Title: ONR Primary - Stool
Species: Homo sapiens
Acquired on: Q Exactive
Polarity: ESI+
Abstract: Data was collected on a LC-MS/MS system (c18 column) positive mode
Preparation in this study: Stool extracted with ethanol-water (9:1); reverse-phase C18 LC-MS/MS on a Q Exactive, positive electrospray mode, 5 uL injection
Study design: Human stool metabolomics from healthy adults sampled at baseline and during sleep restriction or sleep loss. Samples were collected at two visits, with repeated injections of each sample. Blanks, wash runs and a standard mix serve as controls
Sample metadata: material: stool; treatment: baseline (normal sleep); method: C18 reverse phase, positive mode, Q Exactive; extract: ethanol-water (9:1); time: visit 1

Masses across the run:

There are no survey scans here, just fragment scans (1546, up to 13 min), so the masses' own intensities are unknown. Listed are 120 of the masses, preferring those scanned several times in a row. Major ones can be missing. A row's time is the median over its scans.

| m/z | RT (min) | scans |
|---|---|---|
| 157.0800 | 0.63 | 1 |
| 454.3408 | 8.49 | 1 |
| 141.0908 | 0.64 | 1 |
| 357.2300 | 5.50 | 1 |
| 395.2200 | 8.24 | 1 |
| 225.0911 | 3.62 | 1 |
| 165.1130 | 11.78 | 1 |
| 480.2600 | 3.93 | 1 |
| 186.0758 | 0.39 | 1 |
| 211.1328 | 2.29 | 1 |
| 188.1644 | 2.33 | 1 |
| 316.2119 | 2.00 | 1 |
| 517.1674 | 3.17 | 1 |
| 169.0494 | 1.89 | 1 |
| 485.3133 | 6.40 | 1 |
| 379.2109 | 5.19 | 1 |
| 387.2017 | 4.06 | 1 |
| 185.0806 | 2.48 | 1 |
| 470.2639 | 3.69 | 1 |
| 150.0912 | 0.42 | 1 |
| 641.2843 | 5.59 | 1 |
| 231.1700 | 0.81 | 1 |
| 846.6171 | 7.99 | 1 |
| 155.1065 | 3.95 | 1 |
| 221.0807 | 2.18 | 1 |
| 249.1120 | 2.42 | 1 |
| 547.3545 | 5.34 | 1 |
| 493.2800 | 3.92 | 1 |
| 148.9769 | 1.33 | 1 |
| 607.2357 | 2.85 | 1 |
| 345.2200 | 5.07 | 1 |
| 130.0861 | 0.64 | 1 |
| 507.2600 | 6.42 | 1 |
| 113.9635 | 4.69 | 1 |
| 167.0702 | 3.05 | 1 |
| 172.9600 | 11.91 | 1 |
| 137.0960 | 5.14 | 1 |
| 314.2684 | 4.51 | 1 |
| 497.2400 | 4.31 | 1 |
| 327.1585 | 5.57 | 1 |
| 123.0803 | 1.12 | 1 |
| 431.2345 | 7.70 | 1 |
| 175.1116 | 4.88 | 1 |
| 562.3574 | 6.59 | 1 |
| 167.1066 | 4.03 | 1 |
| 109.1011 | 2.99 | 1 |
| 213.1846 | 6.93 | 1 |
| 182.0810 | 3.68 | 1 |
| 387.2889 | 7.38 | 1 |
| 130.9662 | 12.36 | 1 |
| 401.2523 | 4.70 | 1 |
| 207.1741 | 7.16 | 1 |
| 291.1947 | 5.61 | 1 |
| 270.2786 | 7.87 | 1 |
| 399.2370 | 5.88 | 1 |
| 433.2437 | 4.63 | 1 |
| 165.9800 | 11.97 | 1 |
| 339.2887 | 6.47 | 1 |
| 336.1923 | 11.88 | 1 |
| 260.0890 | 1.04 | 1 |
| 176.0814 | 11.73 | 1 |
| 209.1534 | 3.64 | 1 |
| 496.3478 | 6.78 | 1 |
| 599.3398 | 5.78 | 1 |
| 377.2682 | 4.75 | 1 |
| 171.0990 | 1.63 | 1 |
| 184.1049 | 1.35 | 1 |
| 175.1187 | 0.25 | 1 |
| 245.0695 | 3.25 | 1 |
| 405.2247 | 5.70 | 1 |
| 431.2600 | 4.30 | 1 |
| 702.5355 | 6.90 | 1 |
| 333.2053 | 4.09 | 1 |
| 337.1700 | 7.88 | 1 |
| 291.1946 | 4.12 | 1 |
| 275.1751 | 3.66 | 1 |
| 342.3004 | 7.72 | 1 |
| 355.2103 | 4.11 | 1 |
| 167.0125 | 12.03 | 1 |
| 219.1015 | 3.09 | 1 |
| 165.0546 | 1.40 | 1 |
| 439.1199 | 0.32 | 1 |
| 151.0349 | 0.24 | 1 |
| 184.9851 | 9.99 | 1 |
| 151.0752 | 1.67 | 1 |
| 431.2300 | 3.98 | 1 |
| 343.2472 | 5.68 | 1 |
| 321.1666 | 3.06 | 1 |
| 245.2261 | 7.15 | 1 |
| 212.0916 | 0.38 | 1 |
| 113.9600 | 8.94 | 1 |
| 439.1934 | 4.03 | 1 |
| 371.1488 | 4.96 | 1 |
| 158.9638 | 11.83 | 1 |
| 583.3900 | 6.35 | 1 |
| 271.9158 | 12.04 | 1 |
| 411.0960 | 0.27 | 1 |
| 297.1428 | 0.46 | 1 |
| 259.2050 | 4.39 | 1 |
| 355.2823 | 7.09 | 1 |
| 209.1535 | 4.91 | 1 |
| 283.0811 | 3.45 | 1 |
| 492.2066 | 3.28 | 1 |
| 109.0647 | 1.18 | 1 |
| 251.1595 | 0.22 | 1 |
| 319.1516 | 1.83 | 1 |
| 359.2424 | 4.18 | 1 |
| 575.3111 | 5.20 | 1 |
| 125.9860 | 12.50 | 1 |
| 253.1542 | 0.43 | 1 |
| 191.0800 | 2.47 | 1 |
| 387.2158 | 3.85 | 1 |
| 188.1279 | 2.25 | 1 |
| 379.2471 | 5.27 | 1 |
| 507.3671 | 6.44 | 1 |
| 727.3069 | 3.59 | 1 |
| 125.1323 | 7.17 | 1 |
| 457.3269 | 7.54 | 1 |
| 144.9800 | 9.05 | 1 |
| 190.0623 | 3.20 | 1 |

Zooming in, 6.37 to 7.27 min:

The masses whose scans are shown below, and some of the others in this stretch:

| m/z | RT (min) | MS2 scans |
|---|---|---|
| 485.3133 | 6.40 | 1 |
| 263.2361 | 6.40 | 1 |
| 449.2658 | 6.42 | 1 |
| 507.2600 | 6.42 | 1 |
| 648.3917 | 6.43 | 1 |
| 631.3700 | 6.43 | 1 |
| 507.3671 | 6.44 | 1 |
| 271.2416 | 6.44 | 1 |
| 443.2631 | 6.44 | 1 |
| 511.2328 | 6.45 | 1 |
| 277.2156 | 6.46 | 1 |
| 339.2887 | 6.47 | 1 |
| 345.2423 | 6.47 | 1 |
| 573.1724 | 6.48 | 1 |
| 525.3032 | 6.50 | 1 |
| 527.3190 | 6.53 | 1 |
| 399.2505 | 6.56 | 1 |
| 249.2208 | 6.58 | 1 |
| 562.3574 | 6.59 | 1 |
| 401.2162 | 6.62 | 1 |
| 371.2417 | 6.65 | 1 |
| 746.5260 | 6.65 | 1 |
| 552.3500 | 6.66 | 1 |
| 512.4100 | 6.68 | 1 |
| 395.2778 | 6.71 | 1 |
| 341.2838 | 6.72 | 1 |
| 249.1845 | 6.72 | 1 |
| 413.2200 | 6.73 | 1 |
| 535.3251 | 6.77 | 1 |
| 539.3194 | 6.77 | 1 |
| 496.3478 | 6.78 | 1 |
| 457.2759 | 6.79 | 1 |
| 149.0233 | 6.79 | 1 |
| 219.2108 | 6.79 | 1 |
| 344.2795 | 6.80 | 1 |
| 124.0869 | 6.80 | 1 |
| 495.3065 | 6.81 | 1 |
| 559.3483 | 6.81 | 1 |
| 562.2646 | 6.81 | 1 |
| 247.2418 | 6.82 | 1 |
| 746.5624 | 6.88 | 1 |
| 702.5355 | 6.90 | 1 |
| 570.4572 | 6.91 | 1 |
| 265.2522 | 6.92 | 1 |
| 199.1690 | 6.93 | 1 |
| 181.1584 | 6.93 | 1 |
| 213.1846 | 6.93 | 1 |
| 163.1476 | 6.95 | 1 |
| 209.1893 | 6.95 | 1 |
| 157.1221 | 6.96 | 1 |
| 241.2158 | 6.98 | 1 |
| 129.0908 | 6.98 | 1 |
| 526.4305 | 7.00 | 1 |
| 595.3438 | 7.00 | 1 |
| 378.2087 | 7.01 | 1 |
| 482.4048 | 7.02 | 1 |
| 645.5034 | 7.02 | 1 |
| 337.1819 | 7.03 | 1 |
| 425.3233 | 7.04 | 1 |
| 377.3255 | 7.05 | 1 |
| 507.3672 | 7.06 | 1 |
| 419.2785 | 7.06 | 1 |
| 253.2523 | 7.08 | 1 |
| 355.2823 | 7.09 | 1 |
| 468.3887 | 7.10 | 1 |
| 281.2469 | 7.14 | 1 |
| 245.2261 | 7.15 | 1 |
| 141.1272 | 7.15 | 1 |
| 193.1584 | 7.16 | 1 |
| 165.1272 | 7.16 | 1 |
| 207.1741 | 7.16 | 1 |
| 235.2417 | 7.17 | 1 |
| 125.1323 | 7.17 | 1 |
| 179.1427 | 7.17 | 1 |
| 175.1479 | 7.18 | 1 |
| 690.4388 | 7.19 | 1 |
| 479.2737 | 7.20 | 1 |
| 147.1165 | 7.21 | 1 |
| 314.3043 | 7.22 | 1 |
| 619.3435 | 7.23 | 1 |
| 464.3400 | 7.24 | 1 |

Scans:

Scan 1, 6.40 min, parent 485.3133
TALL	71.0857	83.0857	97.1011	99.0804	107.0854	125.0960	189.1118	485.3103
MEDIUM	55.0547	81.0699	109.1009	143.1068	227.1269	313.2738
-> Fragments with one fitting formula: 143.1068 C8H15O2+, 125.0960 C8H13O+, 109.1009 C8H13+, 107.0854 C8H11+, 99.0804 C6H11O+, 97.1011 C7H13+, 83.0857 C6H11+, 81.0699 C6H9+, 71.0857 C5H11+, 55.0547 C4H7+. Formula: undetermined. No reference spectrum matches.

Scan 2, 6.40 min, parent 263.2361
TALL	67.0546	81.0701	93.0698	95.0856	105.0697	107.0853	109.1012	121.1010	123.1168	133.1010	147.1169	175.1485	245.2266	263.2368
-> Composition C18H31O+; not identified further. (p = 1.00).
Annotated peaks: 263.2368 C18H31O+ precursor; 245.2266 C18H29+ loss of H2O; 175.1485 C13H19+ loss of C5H12O; 147.1169 C11H15+; 133.1010 C10H13+; 123.1168 C9H15+; 121.1010 C9H13+; 109.1012 C8H13+; 107.0853 C8H11+; 105.0697 C8H9+; 95.0856 C7H11+; 93.0698 C7H9+; 81.0701 C6H9+; 67.0546 C5H7+

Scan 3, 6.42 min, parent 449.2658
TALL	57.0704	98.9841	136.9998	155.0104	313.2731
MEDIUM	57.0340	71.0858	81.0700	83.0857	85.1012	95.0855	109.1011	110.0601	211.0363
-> Formula candidates: C22H42O7P+, score 0.63. If right, neutral C22H41O7P, [M+H]+. If C22H42O7P+: fragment formulas: 313.2731 C19H37O3+, 211.0363 C6H12O6P+, 155.0104 C3H8O5P+, 136.9998 C3H6O4P+, 109.1011 C8H13+, 98.9841 H4O4P+, 95.0855 C7H11+, 85.1012 C6H13+, 83.0857 C6H11+, 81.0700 C6H9+, 71.0858 C5H11+, 57.0704 C4H9+, 57.0340 C3H5O+. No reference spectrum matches.

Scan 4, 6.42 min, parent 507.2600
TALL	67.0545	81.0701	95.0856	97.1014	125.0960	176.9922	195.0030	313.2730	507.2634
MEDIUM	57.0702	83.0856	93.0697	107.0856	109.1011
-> Fragments with one fitting formula: 125.0960 C8H13O+, 109.1011 C8H13+, 107.0856 C8H11+, 97.1014 C7H13+, 95.0856 C7H11+, 93.0697 C7H9+, 83.0856 C6H11+, 81.0701 C6H9+, 67.0545 C5H7+, 57.0702 C4H9+. Formula: undetermined. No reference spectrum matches.

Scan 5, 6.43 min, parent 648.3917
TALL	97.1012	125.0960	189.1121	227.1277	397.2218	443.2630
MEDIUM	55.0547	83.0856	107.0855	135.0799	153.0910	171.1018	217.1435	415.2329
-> Ion C32H58NO12+, likely [M+NH4]+ of C32H54O12; structure open. (p = 0.91).
Annotated peaks: 443.2630 C23H39O8+; 415.2329 C21H35O8+; 397.2218 C21H33O7+; 227.1277 C12H19O4+; 217.1435 C11H21O4+; 189.1121 C9H17O4+; 171.1018 C9H15O3+; 153.0910 C9H13O2+; 135.0799 C9H11O+; 125.0960 C8H13O+; 107.0855 C8H11+; 97.1012 C7H13+; 83.0856 C6H11+; 55.0547 C4H7+

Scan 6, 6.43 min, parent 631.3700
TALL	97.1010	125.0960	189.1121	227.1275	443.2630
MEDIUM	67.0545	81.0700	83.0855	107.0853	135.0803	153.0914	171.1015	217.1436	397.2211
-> Ion C32H55O12+, likely [M+H]+ of C32H54O12; structure open. This scan alone may not settle the call. (p = 0.74).
Annotated peaks: 443.2630 C23H39O8+; 397.2211 C21H33O7+; 227.1275 C12H19O4+; 217.1436 C11H21O4+; 189.1121 C9H17O4+; 171.1015 C9H15O3+; 153.0914 C9H13O2+; 135.0803 C9H11O+; 125.0960 C8H13O+; 107.0853 C8H11+; 97.1010 C7H13+; 83.0855 C6H11+; 81.0700 C6H9+; 67.0545 C5H7+

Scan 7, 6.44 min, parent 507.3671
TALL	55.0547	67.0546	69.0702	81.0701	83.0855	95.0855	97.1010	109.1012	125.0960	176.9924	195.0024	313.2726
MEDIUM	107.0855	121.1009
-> Composition C30H51O6+; not identified further. This scan alone may not settle the call. (p = 0.93).
Annotated peaks: 313.2726 C19H37O3+; 125.0960 C8H13O+; 121.1009 C9H13+; 109.1012 C8H13+; 107.0855 C8H11+; 97.1010 C7H13+; 95.0855 C7H11+; 83.0855 C6H11+; 81.0701 C6H9+; 69.0702 C5H9+; 67.0546 C5H7+; 55.0547 C4H7+

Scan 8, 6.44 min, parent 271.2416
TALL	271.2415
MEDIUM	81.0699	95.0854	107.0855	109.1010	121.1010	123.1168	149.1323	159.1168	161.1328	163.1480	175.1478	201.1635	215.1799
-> Composition C20H31+; not identified further. (p = 1.00).
Annotated peaks: 271.2415 C20H31+ precursor; 215.1799 C16H23+ loss of C4H8; 201.1635 C15H21+ loss of C5H10; 175.1478 C13H19+ loss of C7H12; 163.1480 C12H19+; 161.1328 C12H17+; 159.1168 C12H15+; 149.1323 C11H17+; 123.1168 C9H15+; 121.1010 C9H13+; 109.1010 C8H13+; 107.0855 C8H11+; 95.0854 C7H11+; 81.0699 C6H9+

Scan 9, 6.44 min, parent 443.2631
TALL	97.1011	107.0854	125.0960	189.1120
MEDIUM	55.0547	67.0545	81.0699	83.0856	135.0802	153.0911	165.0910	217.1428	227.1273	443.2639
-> Tentative composition C23H39O8+. (p = 0.78).
Annotated peaks: 443.2639 C23H39O8+ precursor; 227.1273 C12H19O4+; 217.1428 C11H21O4+; 189.1120 C9H17O4+; 165.0910 C10H13O2+; 153.0911 C9H13O2+; 135.0802 C9H11O+; 125.0960 C8H13O+; 107.0854 C8H11+; 97.1011 C7H13+; 83.0856 C6H11+; 81.0699 C6H9+; 67.0545 C5H7+; 55.0547 C4H7+

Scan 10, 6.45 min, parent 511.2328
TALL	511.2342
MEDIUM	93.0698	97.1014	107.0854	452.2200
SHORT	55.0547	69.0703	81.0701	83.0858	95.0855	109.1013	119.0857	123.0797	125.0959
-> Formula candidates: C29H35O8+, score 0.61; C30H31N4O4+, score 0.11. If C29H35O8+: peaks explained: 125.0959 C8H13O+, 123.0797 C8H11O+, 119.0857 C9H11+, 109.1013 C8H13+, 107.0854 C8H11+, 97.1014 C7H13+, 95.0855 C7H11+, 93.0698 C7H9+, 83.0858 C6H11+, 81.0701 C6H9+, 69.0703 C5H9+, 55.0547 C4H7+. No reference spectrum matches.

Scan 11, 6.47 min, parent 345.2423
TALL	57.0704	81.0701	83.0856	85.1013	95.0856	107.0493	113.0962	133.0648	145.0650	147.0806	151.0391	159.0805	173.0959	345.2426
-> Composition C22H33O3+; not identified further. (p = 1.00).
Annotated peaks: 345.2426 C22H33O3+ precursor; 173.0959 C12H13O+; 159.0805 C11H11O+; 151.0391 C8H7O3+; 147.0806 C10H11O+; 145.0650 C10H9O+; 133.0648 C9H9O+; 113.0962 C7H13O+; 107.0493 C7H7O+; 95.0856 C7H11+; 85.1013 C6H13+; 83.0856 C6H11+; 81.0701 C6H9+; 57.0704 C4H9+

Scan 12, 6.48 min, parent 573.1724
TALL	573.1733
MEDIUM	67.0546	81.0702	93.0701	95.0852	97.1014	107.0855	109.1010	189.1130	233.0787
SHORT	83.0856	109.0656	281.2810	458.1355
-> Ion C30H30NaO10+, likely [M+Na]+ of C30H30O10; structure open. This scan alone may not settle the call. (p = 0.75).
Annotated peaks: 573.1733 C30H30NaO10+ precursor; 458.1355 C27H22O7+•; 233.0787 C11H14NaO4+; 189.1130 C9H17O4+; 109.1010 C8H13+; 109.0656 C7H9O+; 107.0855 C8H11+; 97.1014 C7H13+; 95.0852 C7H11+; 93.0701 C7H9+; 83.0856 C6H11+; 81.0702 C6H9+; 67.0546 C5H7+
Possible structures for C30H30O10 [M+Na]+ (probability): O=C(OCCOCCOC(=O)c1ccccc1C(=O)OCCOCCOC(=O)c1ccccc1)c1ccccc1 (in silico) (16%); not listed (84%)

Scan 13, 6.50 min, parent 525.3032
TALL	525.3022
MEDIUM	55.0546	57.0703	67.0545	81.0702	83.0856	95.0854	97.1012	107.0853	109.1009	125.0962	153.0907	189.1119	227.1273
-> Tentative composition C26H46NaO9+. Another ion of the same compound would help confirm this. (p = 0.64).
Annotated peaks: 525.3022 C26H46NaO9+ precursor; 227.1273 C12H19O4+; 189.1119 C9H17O4+; 153.0907 C9H13O2+; 125.0962 C8H13O+; 109.1009 C8H13+; 107.0853 C8H11+; 97.1012 C7H13+; 95.0854 C7H11+; 83.0856 C6H11+; 81.0702 C6H9+; 67.0545 C5H7+; 57.0703 C4H9+; 55.0546 C4H7+

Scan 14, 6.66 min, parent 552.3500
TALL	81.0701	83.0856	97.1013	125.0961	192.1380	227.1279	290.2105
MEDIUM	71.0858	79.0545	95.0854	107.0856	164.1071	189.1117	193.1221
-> Fragments with one fitting formula: 164.1071 C10H14NO+, 125.0961 C8H13O+, 107.0856 C8H11+, 97.1013 C7H13+, 95.0854 C7H11+, 83.0856 C6H11+, 81.0701 C6H9+, 79.0545 C6H7+, 71.0858 C5H11+. Formula candidates: C28H51NNaO8+, score 0.09. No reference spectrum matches.

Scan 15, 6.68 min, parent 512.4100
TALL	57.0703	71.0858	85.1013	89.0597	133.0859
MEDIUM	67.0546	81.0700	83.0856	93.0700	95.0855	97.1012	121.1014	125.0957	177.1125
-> Formula C33H50O3 ([M+NH4]+), rings plus double bonds: 9. No structure assigned.
Annotated peaks: 125.0957 C8H13O+; 121.1014 C9H13+; 97.1012 C7H13+; 95.0855 C7H11+; 93.0700 C7H9+; 85.1013 C6H13+; 83.0856 C6H11+; 81.0700 C6H9+; 71.0858 C5H11+; 67.0546 C5H7+; 57.0703 C4H9+

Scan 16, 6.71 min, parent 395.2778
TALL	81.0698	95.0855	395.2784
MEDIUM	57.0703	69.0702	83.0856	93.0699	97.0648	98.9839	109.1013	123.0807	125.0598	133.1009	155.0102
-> Tentative composition C23H39O5+. Another ion of the same compound would help confirm this. (p = 0.77).
Annotated peaks: 395.2784 C23H39O5+ precursor; 133.1009 C10H13+; 125.0598 C7H9O2+; 123.0807 C8H11O+; 109.1013 C8H13+; 97.0648 C6H9O+; 95.0855 C7H11+; 93.0699 C7H9+; 83.0856 C6H11+; 81.0698 C6H9+; 69.0702 C5H9+; 57.0703 C4H9+

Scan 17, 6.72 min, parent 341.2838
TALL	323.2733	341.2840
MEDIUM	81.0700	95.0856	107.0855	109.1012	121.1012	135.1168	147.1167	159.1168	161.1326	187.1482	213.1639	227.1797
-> Composition C24H37O+; not identified further. (p = 1.00). Likely class: Steroids and steroid derivatives.
Annotated peaks: 341.2840 C24H37O+ precursor; 323.2733 C24H35+ loss of H2O; 227.1797 C17H23+; 213.1639 C16H21+; 187.1482 C14H19+; 161.1326 C12H17+; 159.1168 C12H15+; 147.1167 C11H15+; 135.1168 C10H15+; 121.1012 C9H13+; 109.1012 C8H13+; 107.0855 C8H11+; 95.0856 C7H11+; 81.0700 C6H9+
Possible structures (probability): CC(CCC=O)C1CCC2C3CCC4CC(O)CCC4(C)C3=CCC12C as [M+H-H2O]+ (4%); CC(=O)CCCC1CCC2C3CC=C4CC(O)CCC4(C)C3CCC12C as [M+H-H2O]+ (3%); Lithocholic acid, CC(CCC(=O)O)C1CCC2C3CCC4CC(O)CCC4(C)C3CCC12C as [M+H-2H2O]+ (3%); not listed (90%)

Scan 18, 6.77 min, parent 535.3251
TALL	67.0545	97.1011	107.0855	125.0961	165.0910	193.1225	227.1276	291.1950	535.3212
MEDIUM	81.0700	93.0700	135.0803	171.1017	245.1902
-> Formula candidates: C30H47O8+, score 0.81. If C30H47O8+: peaks explained: 291.1950 C18H27O3+, 245.1902 C17H25O+, 227.1276 C12H19O4+, 193.1225 C12H17O2+, 171.1017 C9H15O3+, 165.0910 C10H13O2+, 135.0803 C9H11O+, 125.0961 C8H13O+, 107.0855 C8H11+, 97.1011 C7H13+, 93.0700 C7H9+, 81.0700 C6H9+, 67.0545 C5H7+. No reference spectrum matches.

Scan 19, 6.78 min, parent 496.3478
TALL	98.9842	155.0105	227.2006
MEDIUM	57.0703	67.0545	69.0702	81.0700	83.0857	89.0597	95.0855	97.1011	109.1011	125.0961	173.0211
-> Fragments with one fitting formula: 125.0961 C8H13O+, 109.1011 C8H13+, 97.1011 C7H13+, 95.0855 C7H11+, 89.0597 C4H9O2+, 83.0857 C6H11+, 81.0700 C6H9+, 69.0702 C5H9+, 67.0545 C5H7+, 57.0703 C4H9+. Formula: undetermined. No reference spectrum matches.

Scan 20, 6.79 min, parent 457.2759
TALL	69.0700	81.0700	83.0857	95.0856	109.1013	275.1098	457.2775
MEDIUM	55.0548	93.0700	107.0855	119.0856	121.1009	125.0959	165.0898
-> Tentatively CCCCCCCCCCCC(=O)OCCOCCOCCOCCOCC(=O)O or a related isomer (C22H42O8, [M+Na]+). This scan alone may not settle the call. (p = 0.62).
Annotated peaks: 457.2775 C22H42NaO8+ precursor; 275.1098 C10H20NaO7+; 125.0959 C8H13O+; 121.1009 C9H13+; 119.0856 C9H11+; 109.1013 C8H13+; 107.0855 C8H11+; 95.0856 C7H11+; 93.0700 C7H9+; 83.0857 C6H11+; 81.0700 C6H9+; 69.0700 C5H9+; 55.0548 C4H7+

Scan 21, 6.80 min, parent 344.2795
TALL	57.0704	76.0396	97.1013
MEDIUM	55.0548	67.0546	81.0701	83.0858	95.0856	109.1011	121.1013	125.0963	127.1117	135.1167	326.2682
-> Composition C19H38NO4+; not identified further. (p = 1.00). Likely class: Carboxylic acids and derivatives.
Annotated peaks: 326.2682 C19H36NO3+ loss of H2O; 135.1167 C10H15+; 127.1117 C8H15O+; 125.0963 C8H13O+; 121.1013 C9H13+; 109.1011 C8H13+; 97.1013 C7H13+; 95.0856 C7H11+; 83.0858 C6H11+; 81.0701 C6H9+; 76.0396 C2H6NO2+; 67.0546 C5H7+; 57.0704 C4H9+; 55.0548 C4H7+

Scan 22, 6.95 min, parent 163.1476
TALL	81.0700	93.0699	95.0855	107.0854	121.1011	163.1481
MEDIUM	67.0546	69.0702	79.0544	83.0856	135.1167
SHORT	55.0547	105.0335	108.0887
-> Composition C12H19+; not identified further. May be an in-source fragment. (p = 1.00).
Annotated peaks: 163.1481 C12H19+ precursor; 135.1167 C10H15+ loss of C2H4; 121.1011 C9H13+ loss of C3H6; 107.0854 C8H11+ loss of C4H8; 95.0855 C7H11+ loss of C5H8; 93.0699 C7H9+ loss of C5H10; 83.0856 C6H11+ loss of C6H8; 81.0700 C6H9+ loss of C6H10; 79.0544 C6H7+ loss of C6H12; 69.0702 C5H9+ loss of C7H10; 67.0546 C5H7+ loss of C7H12; 55.0547 C4H7+

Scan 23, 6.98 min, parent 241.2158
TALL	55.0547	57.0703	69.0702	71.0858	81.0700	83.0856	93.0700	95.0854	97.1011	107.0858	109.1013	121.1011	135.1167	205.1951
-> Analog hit: 16-hydroxypalmitic acid | O=C(O)CCCCCCCCCCCCCCCO | [M+H-H2O]+ | delta -14.0157 | -CH2. Ion formula C15H29O2+.
Annotated peaks: 205.1951 C15H25+ loss of 2 H2O; 121.1011 C9H13+; 109.1013 C8H13+; 107.0858 C8H11+; 97.1011 C7H13+; 95.0854 C7H11+; 93.0700 C7H9+; 83.0856 C6H11+; 81.0700 C6H9+; 71.0858 C5H11+; 69.0702 C5H9+; 57.0703 C4H9+; 55.0547 C4H7+

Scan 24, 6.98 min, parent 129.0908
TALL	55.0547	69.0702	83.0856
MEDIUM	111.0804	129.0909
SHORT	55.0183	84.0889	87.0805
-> Ion C7H13O2+, likely [M+H]+ of C7H12O2; structure open. (p = 0.94). Likely class: Lactones.
Annotated peaks: 129.0909 C7H13O2+ precursor; 111.0804 C7H11O+ loss of H2O; 83.0856 C6H11+ loss of CH2O2; 69.0702 C5H9+ loss of C2H4O2; 55.0547 C4H7+ loss of C3H6O2; 55.0183 C3H3O+ loss of C4H10O
Possible structures for C7H12O2 [M+H]+ (probability): CCC1CCCC(=O)O1 (4%); 4-butan-2-yloxetan-2-one, CCC(C)C1CC(=O)O1 (4%); CC1CCC(=O)OC1C (4%); not listed (88%)

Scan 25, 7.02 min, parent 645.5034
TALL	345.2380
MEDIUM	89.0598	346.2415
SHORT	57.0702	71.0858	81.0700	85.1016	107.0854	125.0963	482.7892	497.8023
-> Fragments with one fitting formula: 89.0598 C4H9O2+. Formula candidates: C35H69N2O8+, score 0.72. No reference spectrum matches.

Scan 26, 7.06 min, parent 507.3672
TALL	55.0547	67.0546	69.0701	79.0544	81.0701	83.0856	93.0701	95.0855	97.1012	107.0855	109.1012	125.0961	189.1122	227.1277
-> Composition C30H51O6+; not identified further. (p = 0.98).
Annotated peaks: 227.1277 C12H19O4+; 189.1122 C9H17O4+; 125.0961 C8H13O+; 109.1012 C8H13+; 107.0855 C8H11+; 97.1012 C7H13+; 95.0855 C7H11+; 93.0701 C7H9+; 83.0856 C6H11+; 81.0701 C6H9+; 79.0544 C6H7+; 69.0701 C5H9+; 67.0546 C5H7+; 55.0547 C4H7+

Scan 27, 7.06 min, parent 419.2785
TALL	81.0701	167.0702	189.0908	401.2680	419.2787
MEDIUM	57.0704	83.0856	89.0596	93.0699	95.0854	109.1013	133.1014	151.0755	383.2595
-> Composition C25H39O5+; not identified further. (p = 0.99).
Annotated peaks: 419.2787 C25H39O5+ precursor; 401.2680 C25H37O4+ loss of H2O; 383.2595 C25H35O3+ loss of 2 H2O; 189.0908 C12H13O2+; 167.0702 C9H11O3+; 151.0755 C9H11O2+; 133.1014 C10H13+; 109.1013 C8H13+; 95.0854 C7H11+; 93.0699 C7H9+; 83.0856 C6H11+; 81.0701 C6H9+; 57.0704 C4H9+

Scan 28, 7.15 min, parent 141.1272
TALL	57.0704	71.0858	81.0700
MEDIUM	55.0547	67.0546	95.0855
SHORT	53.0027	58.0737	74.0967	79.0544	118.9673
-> Composition C9H17O+; not identified further. (p = 1.00).
Annotated peaks: 95.0855 C7H11+ loss of C2H6O; 81.0700 C6H9+ loss of C3H8O; 71.0858 C5H11+ loss of C4H6O; 67.0546 C5H7+ loss of C4H10O; 57.0704 C4H9+ loss of C5H8O; 55.0547 C4H7+ loss of C5H10O

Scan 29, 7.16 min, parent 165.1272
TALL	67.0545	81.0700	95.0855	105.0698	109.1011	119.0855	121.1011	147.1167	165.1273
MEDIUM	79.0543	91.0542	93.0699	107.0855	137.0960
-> Composition C11H17O+; not identified further. (p = 1.00).
Annotated peaks: 165.1273 C11H17O+ precursor; 147.1167 C11H15+ loss of H2O; 137.0960 C9H13O+ loss of C2H4; 121.1011 C9H13+ loss of C2H4O; 119.0855 C9H11+ loss of C2H6O; 109.1011 C8H13+ loss of C3H4O; 107.0855 C8H11+ loss of C3H6O; 105.0698 C8H9+ loss of C3H8O; 95.0855 C7H11+ loss of C4H6O; 93.0699 C7H9+ loss of C4H8O; 91.0542 C7H7+ loss of C4H10O; 81.0700 C6H9+ loss of C5H8O; 79.0543 C6H7+ loss of C5H10O; 67.0545 C5H7+ loss of C6H10O

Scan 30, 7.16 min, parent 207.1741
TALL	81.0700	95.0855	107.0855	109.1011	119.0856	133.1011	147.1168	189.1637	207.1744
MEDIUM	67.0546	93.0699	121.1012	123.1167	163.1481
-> Composition C14H23O+; not identified further. (p = 1.00).
Annotated peaks: 207.1744 C14H23O+ precursor; 189.1637 C14H21+ loss of H2O; 163.1481 C12H19+ loss of C2H4O; 147.1168 C11H15+ loss of C3H8O; 133.1011 C10H13+ loss of C4H10O; 123.1167 C9H15+ loss of C5H8O; 121.1012 C9H13+ loss of C5H10O; 119.0856 C9H11+ loss of C5H12O; 109.1011 C8H13+ loss of C6H10O; 107.0855 C8H11+; 95.0855 C7H11+; 93.0699 C7H9+; 81.0700 C6H9+; 67.0546 C5H7+

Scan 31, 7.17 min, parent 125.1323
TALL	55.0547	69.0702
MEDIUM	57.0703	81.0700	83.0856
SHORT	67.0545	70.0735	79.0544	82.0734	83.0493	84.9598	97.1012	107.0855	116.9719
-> Composition C9H17+; not identified further. (p = 0.99).
Annotated peaks: 83.0856 C6H11+ loss of C3H6; 81.0700 C6H9+ loss of C3H8; 69.0702 C5H9+ loss of C4H8; 57.0703 C4H9+ loss of C5H8; 55.0547 C4H7+ loss of C5H10

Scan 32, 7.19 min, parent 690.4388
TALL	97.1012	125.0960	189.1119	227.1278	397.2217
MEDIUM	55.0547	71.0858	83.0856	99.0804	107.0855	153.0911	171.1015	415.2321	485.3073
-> Tentative composition C35H64NO12+. (p = 0.68).
Annotated peaks: 415.2321 C21H35O8+; 397.2217 C21H33O7+; 227.1278 C12H19O4+; 189.1119 C9H17O4+; 171.1015 C9H15O3+; 153.0911 C9H13O2+; 125.0960 C8H13O+; 107.0855 C8H11+; 99.0804 C6H11O+; 97.1012 C7H13+; 83.0856 C6H11+; 71.0858 C5H11+; 55.0547 C4H7+

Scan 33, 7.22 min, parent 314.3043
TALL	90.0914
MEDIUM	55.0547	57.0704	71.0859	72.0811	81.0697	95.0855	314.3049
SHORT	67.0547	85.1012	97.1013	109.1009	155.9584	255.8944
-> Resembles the [M+H]+ spectrum of Pentadecanoyl Ethanolamide (CCCCCCCCCCCCCCC(=O)NCCO, m/z 286.2741); the precursor differs by +C2H4. So [M+H]+ of C19H39NO2. Suggests C2H4 more (chain two carbons longer, or two methyls). Treat the relationship as a lead only.
Annotated peaks: 314.3049 C19H40NO2+ precursor; 109.1009 C8H13+; 97.1013 C7H13+; 95.0855 C7H11+; 90.0914 C4H12NO+; 85.1012 C6H13+; 81.0697 C6H9+; 71.0859 C5H11+; 67.0547 C5H7+; 57.0704 C4H9+; 55.0547 C4H7+

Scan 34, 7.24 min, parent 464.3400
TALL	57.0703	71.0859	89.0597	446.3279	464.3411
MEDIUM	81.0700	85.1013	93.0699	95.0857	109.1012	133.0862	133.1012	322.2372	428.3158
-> Tentative composition C24H50NO5S+. (p = 0.78).
Annotated peaks: 464.3411 C24H50NO5S+ precursor; 133.1012 C10H13+; 109.1012 C8H13+; 95.0857 C7H11+; 93.0699 C7H9+; 85.1013 C6H13+; 81.0700 C6H9+; 71.0859 C5H11+; 57.0703 C4H9+

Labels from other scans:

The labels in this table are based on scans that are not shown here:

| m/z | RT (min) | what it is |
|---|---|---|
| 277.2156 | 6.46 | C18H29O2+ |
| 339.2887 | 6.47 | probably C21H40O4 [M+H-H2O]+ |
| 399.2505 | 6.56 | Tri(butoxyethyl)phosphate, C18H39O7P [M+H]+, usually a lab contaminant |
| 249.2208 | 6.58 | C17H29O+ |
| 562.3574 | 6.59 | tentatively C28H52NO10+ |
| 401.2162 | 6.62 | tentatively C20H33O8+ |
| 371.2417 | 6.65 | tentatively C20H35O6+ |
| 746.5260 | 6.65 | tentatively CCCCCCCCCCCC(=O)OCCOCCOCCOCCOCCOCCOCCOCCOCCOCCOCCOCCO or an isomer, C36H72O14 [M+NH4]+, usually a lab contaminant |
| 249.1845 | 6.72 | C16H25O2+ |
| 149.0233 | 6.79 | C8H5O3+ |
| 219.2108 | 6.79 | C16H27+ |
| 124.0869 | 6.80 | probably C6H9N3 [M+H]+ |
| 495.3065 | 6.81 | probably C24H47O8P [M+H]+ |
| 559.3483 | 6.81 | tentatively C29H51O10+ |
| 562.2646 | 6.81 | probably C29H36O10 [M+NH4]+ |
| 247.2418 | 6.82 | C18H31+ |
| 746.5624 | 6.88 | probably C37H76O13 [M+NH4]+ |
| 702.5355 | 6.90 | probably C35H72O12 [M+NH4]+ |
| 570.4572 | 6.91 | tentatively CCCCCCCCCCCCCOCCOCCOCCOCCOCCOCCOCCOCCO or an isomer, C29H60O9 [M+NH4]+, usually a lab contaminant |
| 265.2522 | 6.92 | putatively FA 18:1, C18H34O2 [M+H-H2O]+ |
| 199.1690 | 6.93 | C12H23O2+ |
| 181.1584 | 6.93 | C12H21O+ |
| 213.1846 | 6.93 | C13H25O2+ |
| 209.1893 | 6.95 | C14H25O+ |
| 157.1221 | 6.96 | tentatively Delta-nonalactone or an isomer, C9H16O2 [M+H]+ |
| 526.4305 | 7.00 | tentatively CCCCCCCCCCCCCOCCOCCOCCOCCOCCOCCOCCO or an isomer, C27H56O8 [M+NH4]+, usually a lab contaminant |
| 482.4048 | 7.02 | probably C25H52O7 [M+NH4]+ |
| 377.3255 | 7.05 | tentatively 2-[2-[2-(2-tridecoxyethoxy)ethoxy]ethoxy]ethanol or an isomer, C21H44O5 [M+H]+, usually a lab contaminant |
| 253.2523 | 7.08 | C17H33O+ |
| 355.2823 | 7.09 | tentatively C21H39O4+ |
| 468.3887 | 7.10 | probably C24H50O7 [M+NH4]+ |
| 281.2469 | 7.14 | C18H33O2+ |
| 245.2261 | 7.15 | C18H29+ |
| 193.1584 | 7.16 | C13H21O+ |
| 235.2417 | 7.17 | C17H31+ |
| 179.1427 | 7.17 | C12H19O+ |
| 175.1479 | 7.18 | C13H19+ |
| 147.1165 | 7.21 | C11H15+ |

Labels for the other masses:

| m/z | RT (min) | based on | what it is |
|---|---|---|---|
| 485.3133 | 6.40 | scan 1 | unknown |
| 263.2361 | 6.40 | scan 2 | C18H31O+ |
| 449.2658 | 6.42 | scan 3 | unknown |
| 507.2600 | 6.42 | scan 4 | unknown |
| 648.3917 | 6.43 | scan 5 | probably C32H54O12 [M+NH4]+ |
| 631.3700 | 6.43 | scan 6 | probably C32H54O12 [M+H]+ |
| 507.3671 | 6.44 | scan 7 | probably C30H51O6+ |
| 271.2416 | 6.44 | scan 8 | C20H31+ |
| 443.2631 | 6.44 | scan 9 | tentatively C23H39O8+ |
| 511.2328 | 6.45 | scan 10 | unknown |
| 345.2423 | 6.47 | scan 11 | C22H33O3+ |
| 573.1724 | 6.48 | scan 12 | probably C30H30O10 [M+Na]+ |
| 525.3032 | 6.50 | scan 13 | tentatively C26H46NaO9+ |
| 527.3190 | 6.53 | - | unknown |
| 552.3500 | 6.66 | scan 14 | unknown |
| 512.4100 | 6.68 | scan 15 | probably C33H50O3 [M+NH4]+ |
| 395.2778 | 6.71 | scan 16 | tentatively C23H39O5+ |
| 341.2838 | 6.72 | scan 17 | C24H37O+ |
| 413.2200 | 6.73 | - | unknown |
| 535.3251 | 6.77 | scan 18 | unknown |
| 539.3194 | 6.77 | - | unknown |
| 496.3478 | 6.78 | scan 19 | unknown |
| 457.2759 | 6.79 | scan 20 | tentatively CCCCCCCCCCCC(=O)OCCOCCOCCOCCOCC(=O)O or an isomer, C22H42O8 [M+Na]+, usually a lab contaminant |
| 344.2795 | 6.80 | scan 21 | C19H38NO4+ |
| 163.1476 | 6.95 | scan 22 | C12H19+ |
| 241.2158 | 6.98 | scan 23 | C15H29O2+ |
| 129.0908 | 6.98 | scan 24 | probably C7H12O2 [M+H]+ |
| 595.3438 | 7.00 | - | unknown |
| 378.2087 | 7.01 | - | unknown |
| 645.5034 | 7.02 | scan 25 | unknown |
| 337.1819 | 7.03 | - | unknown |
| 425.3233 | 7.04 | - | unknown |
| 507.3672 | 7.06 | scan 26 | C30H51O6+ |
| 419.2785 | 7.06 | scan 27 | C25H39O5+ |
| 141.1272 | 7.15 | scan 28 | C9H17O+ |
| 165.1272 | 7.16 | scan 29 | C11H17O+ |
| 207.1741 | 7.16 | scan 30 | C14H23O+ |
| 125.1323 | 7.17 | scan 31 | C9H17+ |
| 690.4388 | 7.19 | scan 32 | tentatively C35H64NO12+ |
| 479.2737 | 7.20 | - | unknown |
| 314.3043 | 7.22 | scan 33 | probably C19H39NO2 [M+H]+ |
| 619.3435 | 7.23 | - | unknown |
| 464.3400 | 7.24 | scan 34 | tentatively C24H50NO5S+ |